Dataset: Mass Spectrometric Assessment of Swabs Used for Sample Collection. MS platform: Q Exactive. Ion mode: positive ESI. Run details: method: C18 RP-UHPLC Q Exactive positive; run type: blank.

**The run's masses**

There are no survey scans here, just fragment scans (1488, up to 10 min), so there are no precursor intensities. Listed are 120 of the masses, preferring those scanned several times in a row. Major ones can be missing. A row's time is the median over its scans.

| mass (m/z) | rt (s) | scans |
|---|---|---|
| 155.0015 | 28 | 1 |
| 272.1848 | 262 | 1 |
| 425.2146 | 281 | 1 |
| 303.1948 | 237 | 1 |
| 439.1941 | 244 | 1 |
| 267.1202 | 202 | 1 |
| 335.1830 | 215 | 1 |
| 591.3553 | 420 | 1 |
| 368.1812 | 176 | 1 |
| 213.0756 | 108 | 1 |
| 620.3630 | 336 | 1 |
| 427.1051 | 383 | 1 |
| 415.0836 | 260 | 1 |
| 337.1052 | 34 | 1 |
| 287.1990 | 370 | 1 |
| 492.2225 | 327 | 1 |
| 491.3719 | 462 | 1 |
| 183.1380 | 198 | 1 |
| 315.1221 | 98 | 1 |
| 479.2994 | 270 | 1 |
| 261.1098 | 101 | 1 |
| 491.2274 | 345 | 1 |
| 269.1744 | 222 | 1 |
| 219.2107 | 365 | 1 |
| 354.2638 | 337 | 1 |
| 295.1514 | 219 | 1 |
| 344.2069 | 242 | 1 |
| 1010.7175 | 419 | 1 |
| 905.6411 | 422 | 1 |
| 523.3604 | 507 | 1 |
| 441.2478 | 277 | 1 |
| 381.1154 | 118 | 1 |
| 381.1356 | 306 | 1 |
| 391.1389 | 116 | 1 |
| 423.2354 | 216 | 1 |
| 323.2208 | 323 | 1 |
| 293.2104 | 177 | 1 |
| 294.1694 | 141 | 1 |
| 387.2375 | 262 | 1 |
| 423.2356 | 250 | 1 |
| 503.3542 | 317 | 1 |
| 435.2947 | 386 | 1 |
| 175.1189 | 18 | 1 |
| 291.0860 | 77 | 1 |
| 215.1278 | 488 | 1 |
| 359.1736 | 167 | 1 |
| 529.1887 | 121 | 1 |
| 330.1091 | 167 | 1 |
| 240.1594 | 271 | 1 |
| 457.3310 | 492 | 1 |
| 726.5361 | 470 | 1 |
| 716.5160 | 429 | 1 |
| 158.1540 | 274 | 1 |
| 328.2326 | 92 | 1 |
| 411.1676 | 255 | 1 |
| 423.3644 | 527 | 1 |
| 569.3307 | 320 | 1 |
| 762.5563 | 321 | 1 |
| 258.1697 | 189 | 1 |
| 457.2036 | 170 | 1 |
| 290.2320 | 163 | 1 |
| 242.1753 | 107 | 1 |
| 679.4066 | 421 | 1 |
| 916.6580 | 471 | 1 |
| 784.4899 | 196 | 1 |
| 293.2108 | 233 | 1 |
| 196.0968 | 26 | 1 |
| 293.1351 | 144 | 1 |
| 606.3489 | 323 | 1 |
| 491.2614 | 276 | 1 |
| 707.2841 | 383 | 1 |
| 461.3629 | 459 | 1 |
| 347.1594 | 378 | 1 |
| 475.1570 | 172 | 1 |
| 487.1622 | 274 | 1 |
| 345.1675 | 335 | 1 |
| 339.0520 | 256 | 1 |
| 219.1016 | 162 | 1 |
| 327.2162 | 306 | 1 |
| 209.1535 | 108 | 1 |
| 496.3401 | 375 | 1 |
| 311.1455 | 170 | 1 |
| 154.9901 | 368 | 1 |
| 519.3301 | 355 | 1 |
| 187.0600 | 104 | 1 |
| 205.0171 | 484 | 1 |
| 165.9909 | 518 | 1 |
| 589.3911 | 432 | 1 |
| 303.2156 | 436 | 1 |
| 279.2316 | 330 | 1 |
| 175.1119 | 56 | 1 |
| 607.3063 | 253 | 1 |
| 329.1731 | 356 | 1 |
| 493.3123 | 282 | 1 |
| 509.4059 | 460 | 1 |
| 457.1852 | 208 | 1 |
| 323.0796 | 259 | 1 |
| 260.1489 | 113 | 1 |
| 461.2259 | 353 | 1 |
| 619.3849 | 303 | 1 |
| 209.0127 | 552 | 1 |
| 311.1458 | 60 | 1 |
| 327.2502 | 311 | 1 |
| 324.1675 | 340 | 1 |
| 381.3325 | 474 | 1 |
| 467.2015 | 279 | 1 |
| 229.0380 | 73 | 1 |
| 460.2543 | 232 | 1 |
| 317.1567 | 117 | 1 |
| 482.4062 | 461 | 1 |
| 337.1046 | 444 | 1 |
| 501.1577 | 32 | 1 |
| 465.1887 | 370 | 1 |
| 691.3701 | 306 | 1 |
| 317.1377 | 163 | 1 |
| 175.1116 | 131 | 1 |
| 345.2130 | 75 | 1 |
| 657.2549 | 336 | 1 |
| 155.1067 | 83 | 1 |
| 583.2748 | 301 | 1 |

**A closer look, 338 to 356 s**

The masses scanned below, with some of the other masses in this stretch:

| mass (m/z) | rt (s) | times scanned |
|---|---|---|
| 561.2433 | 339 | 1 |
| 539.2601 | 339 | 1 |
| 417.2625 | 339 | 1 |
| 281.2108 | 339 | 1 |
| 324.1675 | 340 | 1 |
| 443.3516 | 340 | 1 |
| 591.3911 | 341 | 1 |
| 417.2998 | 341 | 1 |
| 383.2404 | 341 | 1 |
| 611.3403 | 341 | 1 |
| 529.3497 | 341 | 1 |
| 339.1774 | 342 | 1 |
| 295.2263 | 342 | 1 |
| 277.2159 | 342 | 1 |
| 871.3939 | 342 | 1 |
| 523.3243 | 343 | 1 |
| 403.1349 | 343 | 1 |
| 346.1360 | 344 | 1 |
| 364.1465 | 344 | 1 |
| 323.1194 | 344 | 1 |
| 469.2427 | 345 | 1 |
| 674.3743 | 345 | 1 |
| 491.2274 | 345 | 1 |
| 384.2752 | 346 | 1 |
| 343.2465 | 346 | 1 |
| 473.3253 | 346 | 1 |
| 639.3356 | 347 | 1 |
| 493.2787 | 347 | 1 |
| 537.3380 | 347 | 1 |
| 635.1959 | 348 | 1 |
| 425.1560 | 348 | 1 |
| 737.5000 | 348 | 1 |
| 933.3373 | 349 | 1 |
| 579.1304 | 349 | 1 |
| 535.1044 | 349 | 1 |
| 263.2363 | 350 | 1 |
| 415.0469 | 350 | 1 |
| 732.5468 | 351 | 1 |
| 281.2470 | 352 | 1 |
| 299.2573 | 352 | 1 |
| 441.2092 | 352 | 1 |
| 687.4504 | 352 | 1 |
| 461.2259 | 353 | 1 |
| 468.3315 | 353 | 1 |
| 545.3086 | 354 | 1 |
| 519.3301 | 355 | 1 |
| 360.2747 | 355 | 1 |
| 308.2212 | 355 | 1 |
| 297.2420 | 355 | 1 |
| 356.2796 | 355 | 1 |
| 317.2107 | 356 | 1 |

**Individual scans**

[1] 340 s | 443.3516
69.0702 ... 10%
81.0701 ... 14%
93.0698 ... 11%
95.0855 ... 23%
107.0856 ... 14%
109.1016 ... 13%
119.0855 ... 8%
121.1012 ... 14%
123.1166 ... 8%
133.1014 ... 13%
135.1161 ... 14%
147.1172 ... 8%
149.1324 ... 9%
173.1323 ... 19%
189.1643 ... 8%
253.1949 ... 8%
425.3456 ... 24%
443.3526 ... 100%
Ion formula probably C29H47O3+.
Peak formulas, by exact mass:
69.0702 = C5H9+
81.0701 = C6H9+
93.0698 = C7H9+
95.0855 = C7H11+
107.0856 = C8H11+
109.1016 = C8H13+
119.0855 = C9H11+
121.1012 = C9H13+
123.1166 = C9H15+
133.1014 = C10H13+
135.1161 = C10H15+
147.1172 = C11H15+
149.1324 = C11H17+
173.1323 = C13H17+
189.1643 = C14H21+
253.1949 = C19H25+
443.3526 = C29H47O3+ (precursor)
Ranked candidates for C29H46O3 [M+H]+:
CC1(O)CCC2(C)CCC3(C)C(=CC(=O)C4C5(C)CCC(O)C(C)(C)C5CCC43C)C2C1: 0.26
other: 0.74

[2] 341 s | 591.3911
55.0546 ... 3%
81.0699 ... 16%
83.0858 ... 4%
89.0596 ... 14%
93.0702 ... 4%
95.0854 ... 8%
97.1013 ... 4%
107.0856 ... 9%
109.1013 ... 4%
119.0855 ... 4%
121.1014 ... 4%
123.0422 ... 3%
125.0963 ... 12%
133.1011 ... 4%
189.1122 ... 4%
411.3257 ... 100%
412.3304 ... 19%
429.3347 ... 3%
Ion formula probably C34H55O8+.
Peak formulas, by exact mass:
81.0699 = C6H9+
95.0854 = C7H11+
97.1013 = C7H13+
107.0856 = C8H11+
121.1014 = C9H13+
133.1011 = C10H13+
189.1122 = C9H17O4+
411.3257 = C28H43O2+

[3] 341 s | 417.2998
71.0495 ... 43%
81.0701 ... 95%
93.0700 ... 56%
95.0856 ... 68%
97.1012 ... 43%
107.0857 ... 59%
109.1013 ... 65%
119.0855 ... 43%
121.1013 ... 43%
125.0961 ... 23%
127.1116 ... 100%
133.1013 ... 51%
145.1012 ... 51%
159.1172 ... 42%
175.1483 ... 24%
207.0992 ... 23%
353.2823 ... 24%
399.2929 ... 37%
Best formula C26H40O4 as [M+H]+; not identified further.
Peak formulas, by exact mass:
71.0495 = C4H7O+
81.0701 = C6H9+
93.0700 = C7H9+
95.0856 = C7H11+
97.1012 = C7H13+
107.0857 = C8H11+
109.1013 = C8H13+
119.0855 = C9H11+
121.1013 = C9H13+
127.1116 = C8H15O+
133.1013 = C10H13+
145.1012 = C11H13+
159.1172 = C12H15+
175.1483 = C13H19+

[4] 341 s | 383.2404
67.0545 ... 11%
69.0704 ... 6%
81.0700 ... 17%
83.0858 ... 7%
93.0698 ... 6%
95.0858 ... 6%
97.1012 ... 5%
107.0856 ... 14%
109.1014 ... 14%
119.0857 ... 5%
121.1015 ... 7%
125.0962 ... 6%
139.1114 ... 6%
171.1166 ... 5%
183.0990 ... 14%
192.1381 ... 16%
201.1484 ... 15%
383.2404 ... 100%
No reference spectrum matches. No confident formula. By mass alone: 171.1166 C13H15+, 121.1015 C9H13+, 119.0857 C9H11+, 109.1014 C8H13+, 107.0856 C8H11+, 97.1012 C7H13+, 95.0858 C7H11+, 93.0698 C7H9+, 83.0858 C6H11+, 81.0700 C6H9+, 69.0704 C5H9+, 67.0545 C5H7+.

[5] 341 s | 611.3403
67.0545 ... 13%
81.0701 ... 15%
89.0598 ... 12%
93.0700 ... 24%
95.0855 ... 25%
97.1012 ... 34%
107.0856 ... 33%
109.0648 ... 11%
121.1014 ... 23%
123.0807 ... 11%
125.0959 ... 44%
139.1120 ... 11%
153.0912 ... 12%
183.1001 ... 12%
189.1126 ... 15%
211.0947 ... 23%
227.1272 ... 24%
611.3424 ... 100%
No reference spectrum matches. No confident formula. By mass alone: 139.1120 C9H15O+, 121.1014 C9H13+, 109.0648 C7H9O+, 107.0856 C8H11+, 97.1012 C7H13+, 95.0855 C7H11+, 93.0700 C7H9+, 89.0598 C4H9O2+, 81.0701 C6H9+, 67.0545 C5H7+.

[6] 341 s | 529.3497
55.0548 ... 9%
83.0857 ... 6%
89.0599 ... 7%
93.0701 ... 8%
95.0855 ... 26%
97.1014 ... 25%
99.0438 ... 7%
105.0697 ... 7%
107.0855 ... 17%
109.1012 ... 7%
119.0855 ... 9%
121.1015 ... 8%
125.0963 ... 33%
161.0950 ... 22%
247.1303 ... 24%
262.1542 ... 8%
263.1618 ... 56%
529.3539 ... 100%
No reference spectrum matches. Tentative formulas, best first: C30H50NaO6+, score 0.14. By mass alone: 121.1015 C9H13+, 119.0855 C9H11+, 109.1012 C8H13+, 107.0855 C8H11+, 105.0697 C8H9+, 99.0438 C5H7O2+, 97.1014 C7H13+, 95.0855 C7H11+, 93.0701 C7H9+, 89.0599 C4H9O2+, 83.0857 C6H11+, 55.0548 C4H7+.

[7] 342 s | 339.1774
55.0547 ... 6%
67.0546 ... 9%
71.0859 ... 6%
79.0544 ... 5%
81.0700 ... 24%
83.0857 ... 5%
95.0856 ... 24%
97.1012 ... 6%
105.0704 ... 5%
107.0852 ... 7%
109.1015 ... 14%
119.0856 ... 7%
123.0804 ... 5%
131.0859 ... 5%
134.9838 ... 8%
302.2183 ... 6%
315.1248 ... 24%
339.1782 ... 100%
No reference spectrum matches. No confident formula. By mass alone: 131.0859 C10H11+, 119.0856 C9H11+, 109.1015 C8H13+, 107.0852 C8H11+, 105.0704 C8H9+, 97.1012 C7H13+, 95.0856 C7H11+, 83.0857 C6H11+, 81.0700 C6H9+, 79.0544 C6H7+, 71.0859 C5H11+, 67.0546 C5H7+, 55.0547 C4H7+.

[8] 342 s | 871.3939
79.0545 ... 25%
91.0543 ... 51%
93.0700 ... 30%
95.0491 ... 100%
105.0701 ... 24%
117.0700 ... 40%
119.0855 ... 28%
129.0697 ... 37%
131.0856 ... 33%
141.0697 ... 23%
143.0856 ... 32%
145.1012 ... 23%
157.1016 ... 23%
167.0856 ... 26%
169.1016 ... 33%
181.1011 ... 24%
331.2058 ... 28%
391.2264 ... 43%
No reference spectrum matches. No confident formula. By mass alone: 169.1016 C13H13+, 157.1016 C12H13+, 145.1012 C11H13+, 143.0856 C11H11+, 141.0697 C11H9+, 131.0856 C10H11+, 129.0697 C10H9+, 119.0855 C9H11+, 117.0700 C9H9+, 105.0701 C8H9+, 95.0491 C6H7O+, 93.0700 C7H9+, 91.0543 C7H7+, 79.0545 C6H7+.

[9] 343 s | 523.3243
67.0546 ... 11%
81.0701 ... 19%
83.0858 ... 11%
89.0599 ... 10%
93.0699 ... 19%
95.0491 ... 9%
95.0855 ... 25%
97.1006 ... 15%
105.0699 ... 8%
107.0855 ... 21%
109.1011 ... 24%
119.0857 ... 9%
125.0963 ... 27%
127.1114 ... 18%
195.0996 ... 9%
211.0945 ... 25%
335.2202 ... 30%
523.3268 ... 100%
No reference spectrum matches. Tentative formulas, best first: C27H48NaO8+, score 0.16. By mass alone: 119.0857 C9H11+, 109.1011 C8H13+, 107.0855 C8H11+, 105.0699 C8H9+, 97.1006 C7H13+, 95.0855 C7H11+, 95.0491 C6H7O+, 93.0699 C7H9+, 89.0599 C4H9O2+, 83.0858 C6H11+, 81.0701 C6H9+, 67.0546 C5H7+.

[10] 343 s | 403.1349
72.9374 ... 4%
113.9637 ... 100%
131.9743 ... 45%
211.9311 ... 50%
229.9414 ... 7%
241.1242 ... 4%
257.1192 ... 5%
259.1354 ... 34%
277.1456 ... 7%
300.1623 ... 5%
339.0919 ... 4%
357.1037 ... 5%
Reads as iron adduct ion (FeC16H31N2O4S+).

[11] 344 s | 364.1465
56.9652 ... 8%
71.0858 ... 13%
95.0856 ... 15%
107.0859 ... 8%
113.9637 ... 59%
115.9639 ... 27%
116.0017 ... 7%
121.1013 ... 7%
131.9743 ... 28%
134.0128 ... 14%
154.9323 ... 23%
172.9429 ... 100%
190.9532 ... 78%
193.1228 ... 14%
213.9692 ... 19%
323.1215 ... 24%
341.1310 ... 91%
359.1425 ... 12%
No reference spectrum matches. No confident formula. By mass alone: 121.1013 C9H13+, 107.0859 C8H11+, 95.0856 C7H11+, 71.0858 C5H11+.

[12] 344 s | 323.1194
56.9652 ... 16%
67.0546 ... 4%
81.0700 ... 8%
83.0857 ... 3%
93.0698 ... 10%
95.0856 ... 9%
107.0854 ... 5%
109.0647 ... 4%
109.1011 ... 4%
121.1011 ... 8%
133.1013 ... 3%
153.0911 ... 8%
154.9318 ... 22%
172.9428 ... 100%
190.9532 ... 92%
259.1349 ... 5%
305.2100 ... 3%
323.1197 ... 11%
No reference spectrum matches. No confident formula. By mass alone: 121.1011 C9H13+, 95.0856 C7H11+, 93.0698 C7H9+, 81.0700 C6H9+.

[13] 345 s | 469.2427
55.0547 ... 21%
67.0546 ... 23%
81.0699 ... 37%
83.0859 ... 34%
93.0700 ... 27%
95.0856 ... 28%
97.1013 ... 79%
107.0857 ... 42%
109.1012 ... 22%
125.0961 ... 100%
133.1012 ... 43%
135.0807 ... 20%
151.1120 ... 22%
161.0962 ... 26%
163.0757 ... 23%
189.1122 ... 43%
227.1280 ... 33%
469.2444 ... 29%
Ion formula probably C24H37O9+.
Peak formulas, by exact mass:
55.0547 = C4H7+
67.0546 = C5H7+
81.0699 = C6H9+
83.0859 = C6H11+
93.0700 = C7H9+
95.0856 = C7H11+
97.1013 = C7H13+
107.0857 = C8H11+
109.1012 = C8H13+
133.1012 = C10H13+
135.0807 = C9H11O+
151.1120 = C10H15O+
161.0962 = C11H13O+
163.0757 = C10H11O2+
189.1122 = C9H17O4+
227.1280 = C12H19O4+
469.2444 = C24H37O9+ (precursor)

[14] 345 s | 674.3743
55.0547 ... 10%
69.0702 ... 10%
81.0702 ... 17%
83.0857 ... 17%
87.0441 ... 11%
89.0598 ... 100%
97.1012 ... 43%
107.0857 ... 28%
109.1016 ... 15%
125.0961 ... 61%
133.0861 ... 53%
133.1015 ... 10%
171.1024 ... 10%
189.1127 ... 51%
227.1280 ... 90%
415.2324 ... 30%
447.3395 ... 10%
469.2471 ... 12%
Ion formula probably C33H56NO13+. This spectrum alone may not be enough to confirm it.
Peak formulas, by exact mass:
55.0547 = C4H7+
69.0702 = C5H9+
81.0702 = C6H9+
83.0857 = C6H11+
87.0441 = C4H7O2+
89.0598 = C4H9O2+
97.1012 = C7H13+
107.0857 = C8H11+
109.1016 = C8H13+
133.0861 = C6H13O3+
133.1015 = C10H13+
171.1024 = C9H15O3+
189.1127 = C9H17O4+
227.1280 = C12H19O4+
415.2324 = C21H35O8+

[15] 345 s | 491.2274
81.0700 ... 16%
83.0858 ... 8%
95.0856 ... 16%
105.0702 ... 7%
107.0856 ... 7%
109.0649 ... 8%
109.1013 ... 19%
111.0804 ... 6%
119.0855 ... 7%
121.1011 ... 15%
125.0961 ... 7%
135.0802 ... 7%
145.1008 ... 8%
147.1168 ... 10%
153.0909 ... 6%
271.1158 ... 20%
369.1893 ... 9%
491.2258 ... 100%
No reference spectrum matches. No confident formula. By mass alone: 147.1168 C11H15+, 145.1008 C11H13+, 135.0802 C9H11O+, 121.1011 C9H13+, 119.0855 C9H11+, 111.0804 C7H11O+, 109.1013 C8H13+, 109.0649 C7H9O+, 107.0856 C8H11+, 105.0702 C8H9+, 95.0856 C7H11+, 83.0858 C6H11+, 81.0700 C6H9+.

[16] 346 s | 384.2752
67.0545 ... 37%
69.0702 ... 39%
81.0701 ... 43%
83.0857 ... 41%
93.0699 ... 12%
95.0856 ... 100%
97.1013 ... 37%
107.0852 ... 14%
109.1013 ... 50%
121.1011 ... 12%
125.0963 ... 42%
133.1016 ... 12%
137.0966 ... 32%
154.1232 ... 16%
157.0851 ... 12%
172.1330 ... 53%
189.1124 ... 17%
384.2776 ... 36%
Ion formula probably C21H38NO5+.
Peak formulas, by exact mass:
67.0545 = C5H7+
69.0702 = C5H9+
81.0701 = C6H9+
83.0857 = C6H11+
93.0699 = C7H9+
95.0856 = C7H11+
97.1013 = C7H13+
107.0852 = C8H11+
109.1013 = C8H13+
121.1011 = C9H13+
133.1016 = C10H13+
137.0966 = C9H13O+
154.1232 = C9H16NO+
157.0851 = C8H13O3+
172.1330 = C9H18NO2+
189.1124 = C9H17O4+
384.2776 = C21H38NO5+ (precursor)

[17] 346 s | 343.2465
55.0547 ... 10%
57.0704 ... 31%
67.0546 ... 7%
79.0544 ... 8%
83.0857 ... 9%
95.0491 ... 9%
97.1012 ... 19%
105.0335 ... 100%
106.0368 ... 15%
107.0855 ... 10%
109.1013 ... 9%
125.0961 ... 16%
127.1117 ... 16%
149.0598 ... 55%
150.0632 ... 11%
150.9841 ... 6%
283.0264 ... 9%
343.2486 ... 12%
Ion formula probably C19H35O5+. A better scan would help confirm this.
Peak formulas, by exact mass:
55.0547 = C4H7+
57.0704 = C4H9+
67.0546 = C5H7+
79.0544 = C6H7+
83.0857 = C6H11+
95.0491 = C6H7O+
97.1012 = C7H13+
105.0335 = C7H5O+
107.0855 = C8H11+
109.1013 = C8H13+
127.1117 = C8H15O+
149.0598 = C9H9O2+
343.2486 = C19H35O5+ (precursor)

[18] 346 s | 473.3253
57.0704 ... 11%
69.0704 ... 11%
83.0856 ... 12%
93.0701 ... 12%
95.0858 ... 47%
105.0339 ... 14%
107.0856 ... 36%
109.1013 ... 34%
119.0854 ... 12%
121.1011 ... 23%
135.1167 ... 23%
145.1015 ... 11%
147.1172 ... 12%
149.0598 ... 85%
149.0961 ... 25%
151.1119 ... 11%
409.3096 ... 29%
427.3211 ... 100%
The ion is C29H45O5+.
Peak formulas, by exact mass:
57.0704 = C4H9+
69.0704 = C5H9+
83.0856 = C6H11+
93.0701 = C7H9+
95.0858 = C7H11+
105.0339 = C7H5O+
107.0856 = C8H11+
109.1013 = C8H13+
119.0854 = C9H11+
121.1011 = C9H13+
135.1167 = C10H15+
145.1015 = C11H13+
147.1172 = C11H15+
149.0598 = C9H9O2+
149.0961 = C10H13O+
151.1119 = C10H15O+
409.3096 = C28H41O2+ (loss of CH2O2 + H2O)
427.3211 = C28H43O3+ (loss of CH2O2)

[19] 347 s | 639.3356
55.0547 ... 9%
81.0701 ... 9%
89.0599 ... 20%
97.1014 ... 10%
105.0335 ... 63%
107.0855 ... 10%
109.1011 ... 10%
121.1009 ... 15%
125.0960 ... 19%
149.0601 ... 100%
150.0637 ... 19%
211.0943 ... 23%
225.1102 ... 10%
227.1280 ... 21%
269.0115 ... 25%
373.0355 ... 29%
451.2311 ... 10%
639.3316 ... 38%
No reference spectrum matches. No confident formula. By mass alone: 121.1009 C9H13+, 109.1011 C8H13+, 107.0855 C8H11+, 97.1014 C7H13+, 89.0599 C4H9O2+, 81.0701 C6H9+, 55.0547 C4H7+.

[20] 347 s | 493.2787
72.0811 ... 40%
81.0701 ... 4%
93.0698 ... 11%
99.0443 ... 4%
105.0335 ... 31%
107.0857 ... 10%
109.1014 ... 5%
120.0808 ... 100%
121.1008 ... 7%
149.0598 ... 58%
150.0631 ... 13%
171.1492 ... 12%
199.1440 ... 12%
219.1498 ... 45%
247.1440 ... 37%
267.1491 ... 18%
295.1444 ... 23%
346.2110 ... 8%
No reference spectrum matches. No confident formula. By mass alone: 171.1492 C9H19N2O+, 121.1008 C9H13+, 120.0808 C8H10N+, 107.0857 C8H11+, 93.0698 C7H9+, 72.0811 C4H10N+.

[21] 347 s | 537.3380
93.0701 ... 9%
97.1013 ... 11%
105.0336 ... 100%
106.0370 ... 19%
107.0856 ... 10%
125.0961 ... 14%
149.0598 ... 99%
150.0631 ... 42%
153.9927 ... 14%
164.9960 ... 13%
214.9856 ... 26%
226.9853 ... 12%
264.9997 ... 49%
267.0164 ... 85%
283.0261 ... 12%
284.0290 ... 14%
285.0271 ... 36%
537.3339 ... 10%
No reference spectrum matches. Tentative formulas, best first: C26H53N2O5S2+, score 0.08. By mass alone: 107.0856 C8H11+, 97.1013 C7H13+, 93.0701 C7H9+.

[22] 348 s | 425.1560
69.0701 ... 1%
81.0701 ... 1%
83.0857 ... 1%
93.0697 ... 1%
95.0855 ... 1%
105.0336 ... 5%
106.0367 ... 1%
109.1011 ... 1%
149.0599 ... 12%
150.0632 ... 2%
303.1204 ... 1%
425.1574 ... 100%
[M+Na]+ of C22H26O7; best candidate, uncertain: 2-[2-[2-(2-benzoyloxyethoxy)ethoxy]ethoxy]ethyl benzoate, O=C(OCCOCCOCCOCCOC(=O)c1ccccc1)c1ccccc1. Class: Benzene and substituted derivatives.
Peak formulas, by exact mass:
69.0701 = C5H9+
81.0701 = C6H9+
83.0857 = C6H11+
93.0697 = C7H9+
95.0855 = C7H11+
105.0336 = C7H5O+
109.1011 = C8H13+
149.0599 = C9H9O2+
303.1204 = C15H20NaO5+
425.1574 = C22H26NaO7+ (precursor)
Ranked candidates for C22H26O7 [M+Na]+:
2-[2-[2-(2-benzoyloxyethoxy)ethoxy]ethoxy]ethyl benzoate, O=C(OCCOCCOCCOCCOC(=O)c1ccccc1)c1ccccc1: 0.55
other: 0.45

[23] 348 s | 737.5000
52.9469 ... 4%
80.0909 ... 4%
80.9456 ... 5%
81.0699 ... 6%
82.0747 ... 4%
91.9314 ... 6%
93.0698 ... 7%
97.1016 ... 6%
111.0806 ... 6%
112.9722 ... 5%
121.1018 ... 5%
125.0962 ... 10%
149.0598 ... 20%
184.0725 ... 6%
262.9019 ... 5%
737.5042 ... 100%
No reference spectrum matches. Tentative formulas, best first: C36H74NaO13+, score 0.17. By mass alone: 121.1018 C9H13+, 111.0806 C7H11O+, 97.1016 C7H13+, 93.0698 C7H9+, 81.0699 C6H9+.

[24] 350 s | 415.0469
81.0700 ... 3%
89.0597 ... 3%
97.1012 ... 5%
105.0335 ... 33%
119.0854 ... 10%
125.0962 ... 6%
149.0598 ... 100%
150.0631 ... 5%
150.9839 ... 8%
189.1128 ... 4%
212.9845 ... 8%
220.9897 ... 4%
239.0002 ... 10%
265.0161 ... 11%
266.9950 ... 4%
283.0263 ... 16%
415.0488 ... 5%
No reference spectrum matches. Tentative formulas, best first: C15H16ClN4O6S+, score 0.20. By mass alone: 119.0854 C9H11+, 97.1012 C7H13+.

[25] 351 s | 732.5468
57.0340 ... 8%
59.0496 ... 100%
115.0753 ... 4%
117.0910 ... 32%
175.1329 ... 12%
PPG (12), CC(O)COC(C)COC(C)COC(C)COC(C)COC(C)COC(C)COC(C)COC(C)COC(C)COC(C)COC(C)CO; C36H74O13, [M+NH4]+. No standard was run.
Peak formulas, by exact mass:
57.0340 = C3H5O+
59.0496 = C3H7O+
115.0753 = C6H11O2+
117.0910 = C6H13O2+
175.1329 = C9H19O3+
Ranked candidates for C36H74O13 [M+NH4]+:
PPG (12), CC(O)COC(C)COC(C)COC(C)COC(C)COC(C)COC(C)COC(C)COC(C)COC(C)COC(C)COC(C)CO: 0.95
other: 0.05

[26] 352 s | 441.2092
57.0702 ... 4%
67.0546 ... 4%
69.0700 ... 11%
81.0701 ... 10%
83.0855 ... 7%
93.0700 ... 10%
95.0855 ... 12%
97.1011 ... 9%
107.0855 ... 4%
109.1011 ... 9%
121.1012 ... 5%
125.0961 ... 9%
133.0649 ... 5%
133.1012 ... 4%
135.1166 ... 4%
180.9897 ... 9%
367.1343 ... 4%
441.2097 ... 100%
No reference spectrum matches. Tentative formulas, best first: C20H34NaO9+, score 0.35. By mass alone: 135.1166 C10H15+, 133.1012 C10H13+, 121.1012 C9H13+, 109.1011 C8H13+, 107.0855 C8H11+, 97.1011 C7H13+, 95.0855 C7H11+, 93.0700 C7H9+, 83.0855 C6H11+, 81.0701 C6H9+, 69.0700 C5H9+, 67.0546 C5H7+, 57.0702 C4H9+.

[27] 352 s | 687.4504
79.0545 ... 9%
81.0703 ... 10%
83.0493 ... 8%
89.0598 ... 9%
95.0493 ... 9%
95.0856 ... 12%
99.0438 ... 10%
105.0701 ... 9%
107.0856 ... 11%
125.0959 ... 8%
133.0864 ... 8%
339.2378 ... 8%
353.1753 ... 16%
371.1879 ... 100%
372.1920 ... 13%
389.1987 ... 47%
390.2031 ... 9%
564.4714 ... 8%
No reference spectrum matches. Tentative formulas, best first: C37H67O9S+, score 0.10. By mass alone: 133.0864 C6H13O3+, 107.0856 C8H11+, 105.0701 C8H9+, 99.0438 C5H7O2+, 95.0856 C7H11+, 95.0493 C6H7O+, 89.0598 C4H9O2+, 83.0493 C5H7O+, 81.0703 C6H9+, 79.0545 C6H7+.

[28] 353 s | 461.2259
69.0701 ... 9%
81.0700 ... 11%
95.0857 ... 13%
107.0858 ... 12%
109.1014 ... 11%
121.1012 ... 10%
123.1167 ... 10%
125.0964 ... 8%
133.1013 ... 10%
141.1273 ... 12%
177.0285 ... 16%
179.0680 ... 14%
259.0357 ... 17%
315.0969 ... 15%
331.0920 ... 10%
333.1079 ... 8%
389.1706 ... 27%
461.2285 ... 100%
Ion formula probably C24H33N2O7+. This spectrum alone may not be enough to confirm it.
Peak formulas, by exact mass:
69.0701 = C5H9+
81.0700 = C6H9+
95.0857 = C7H11+
107.0858 = C8H11+
109.1014 = C8H13+
121.1012 = C9H13+
123.1167 = C9H15+
133.1013 = C10H13+
141.1273 = C9H17O+
259.0357 = C12H7N2O5+
315.0969 = C16H15N2O5+
331.0920 = C16H15N2O6+
333.1079 = C16H17N2O6+
389.1706 = C20H25N2O6+ (loss of C4H8O)
461.2285 = C24H33N2O7+ (precursor)

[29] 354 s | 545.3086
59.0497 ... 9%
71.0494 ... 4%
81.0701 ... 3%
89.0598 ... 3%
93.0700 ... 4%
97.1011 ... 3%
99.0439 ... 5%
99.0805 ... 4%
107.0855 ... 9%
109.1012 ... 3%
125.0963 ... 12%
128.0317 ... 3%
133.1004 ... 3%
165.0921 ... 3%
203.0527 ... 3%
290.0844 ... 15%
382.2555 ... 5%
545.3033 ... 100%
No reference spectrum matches. No confident formula. By mass alone: 109.1012 C8H13+, 107.0855 C8H11+, 99.0805 C6H11O+, 99.0439 C5H7O2+, 97.1011 C7H13+, 93.0700 C7H9+, 89.0598 C4H9O2+, 81.0701 C6H9+, 71.0494 C4H7O+, 59.0497 C3H7O+.

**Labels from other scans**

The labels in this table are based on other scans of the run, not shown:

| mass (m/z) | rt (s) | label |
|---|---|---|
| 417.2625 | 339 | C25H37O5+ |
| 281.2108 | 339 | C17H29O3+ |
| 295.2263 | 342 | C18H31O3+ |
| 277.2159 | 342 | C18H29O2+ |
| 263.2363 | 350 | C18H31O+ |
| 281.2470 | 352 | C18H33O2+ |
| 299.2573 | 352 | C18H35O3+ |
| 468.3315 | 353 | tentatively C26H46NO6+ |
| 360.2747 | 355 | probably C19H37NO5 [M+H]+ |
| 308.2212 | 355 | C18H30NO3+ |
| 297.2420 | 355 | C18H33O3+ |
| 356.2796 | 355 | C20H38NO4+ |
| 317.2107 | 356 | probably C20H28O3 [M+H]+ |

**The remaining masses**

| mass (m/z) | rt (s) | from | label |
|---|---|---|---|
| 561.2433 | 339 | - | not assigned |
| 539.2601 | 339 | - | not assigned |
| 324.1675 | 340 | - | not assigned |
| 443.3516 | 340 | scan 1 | tentatively C29H47O3+ |
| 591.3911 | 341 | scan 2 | tentatively C34H55O8+ |
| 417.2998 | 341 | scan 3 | probably C26H40O4 [M+H]+ |
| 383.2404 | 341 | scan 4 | not assigned |
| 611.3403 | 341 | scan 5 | not assigned |
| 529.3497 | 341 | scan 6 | not assigned |
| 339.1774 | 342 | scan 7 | not assigned |
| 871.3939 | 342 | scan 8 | not assigned |
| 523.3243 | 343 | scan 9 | not assigned |
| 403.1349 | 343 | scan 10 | probably an iron adduct ion |
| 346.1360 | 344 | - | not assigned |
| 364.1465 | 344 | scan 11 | not assigned |
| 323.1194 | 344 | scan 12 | not assigned |
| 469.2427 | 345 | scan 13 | tentatively C24H37O9+ |
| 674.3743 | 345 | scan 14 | tentatively C33H56NO13+ |
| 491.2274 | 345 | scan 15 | not assigned |
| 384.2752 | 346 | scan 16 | tentatively C21H38NO5+ |
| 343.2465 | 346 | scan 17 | tentatively C19H35O5+ |
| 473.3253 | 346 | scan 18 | C29H45O5+ |
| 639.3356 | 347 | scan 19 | not assigned |
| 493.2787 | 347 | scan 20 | not assigned |
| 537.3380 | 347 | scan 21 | not assigned |
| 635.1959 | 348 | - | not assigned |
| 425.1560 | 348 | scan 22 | tentatively 2-[2-[2-(2-benzoyloxyethoxy)ethoxy]ethoxy]ethyl benzoate, C22H26O7 [M+Na]+, usually a lab contaminant |
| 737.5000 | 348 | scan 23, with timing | probably [M+Na]+ of the molecule that gives 732.5468 (PPG (12)), usually a lab contaminant |
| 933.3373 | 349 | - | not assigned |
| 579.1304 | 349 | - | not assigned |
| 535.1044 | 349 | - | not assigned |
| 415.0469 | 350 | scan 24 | not assigned |
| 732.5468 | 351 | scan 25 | PPG (12), C36H74O13 [M+NH4]+, usually a lab contaminant |
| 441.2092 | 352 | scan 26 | not assigned |
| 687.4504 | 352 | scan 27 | not assigned |
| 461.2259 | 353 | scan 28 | tentatively C24H33N2O7+ |
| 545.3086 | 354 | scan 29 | not assigned |
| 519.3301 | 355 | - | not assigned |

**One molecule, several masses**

- At 351 s, 2 masses probably come from one molecule, PPG (12) (C36H74O13), usually a lab contaminant: 732.5468 [M+NH4]+ and 737.5000 [M+Na]+.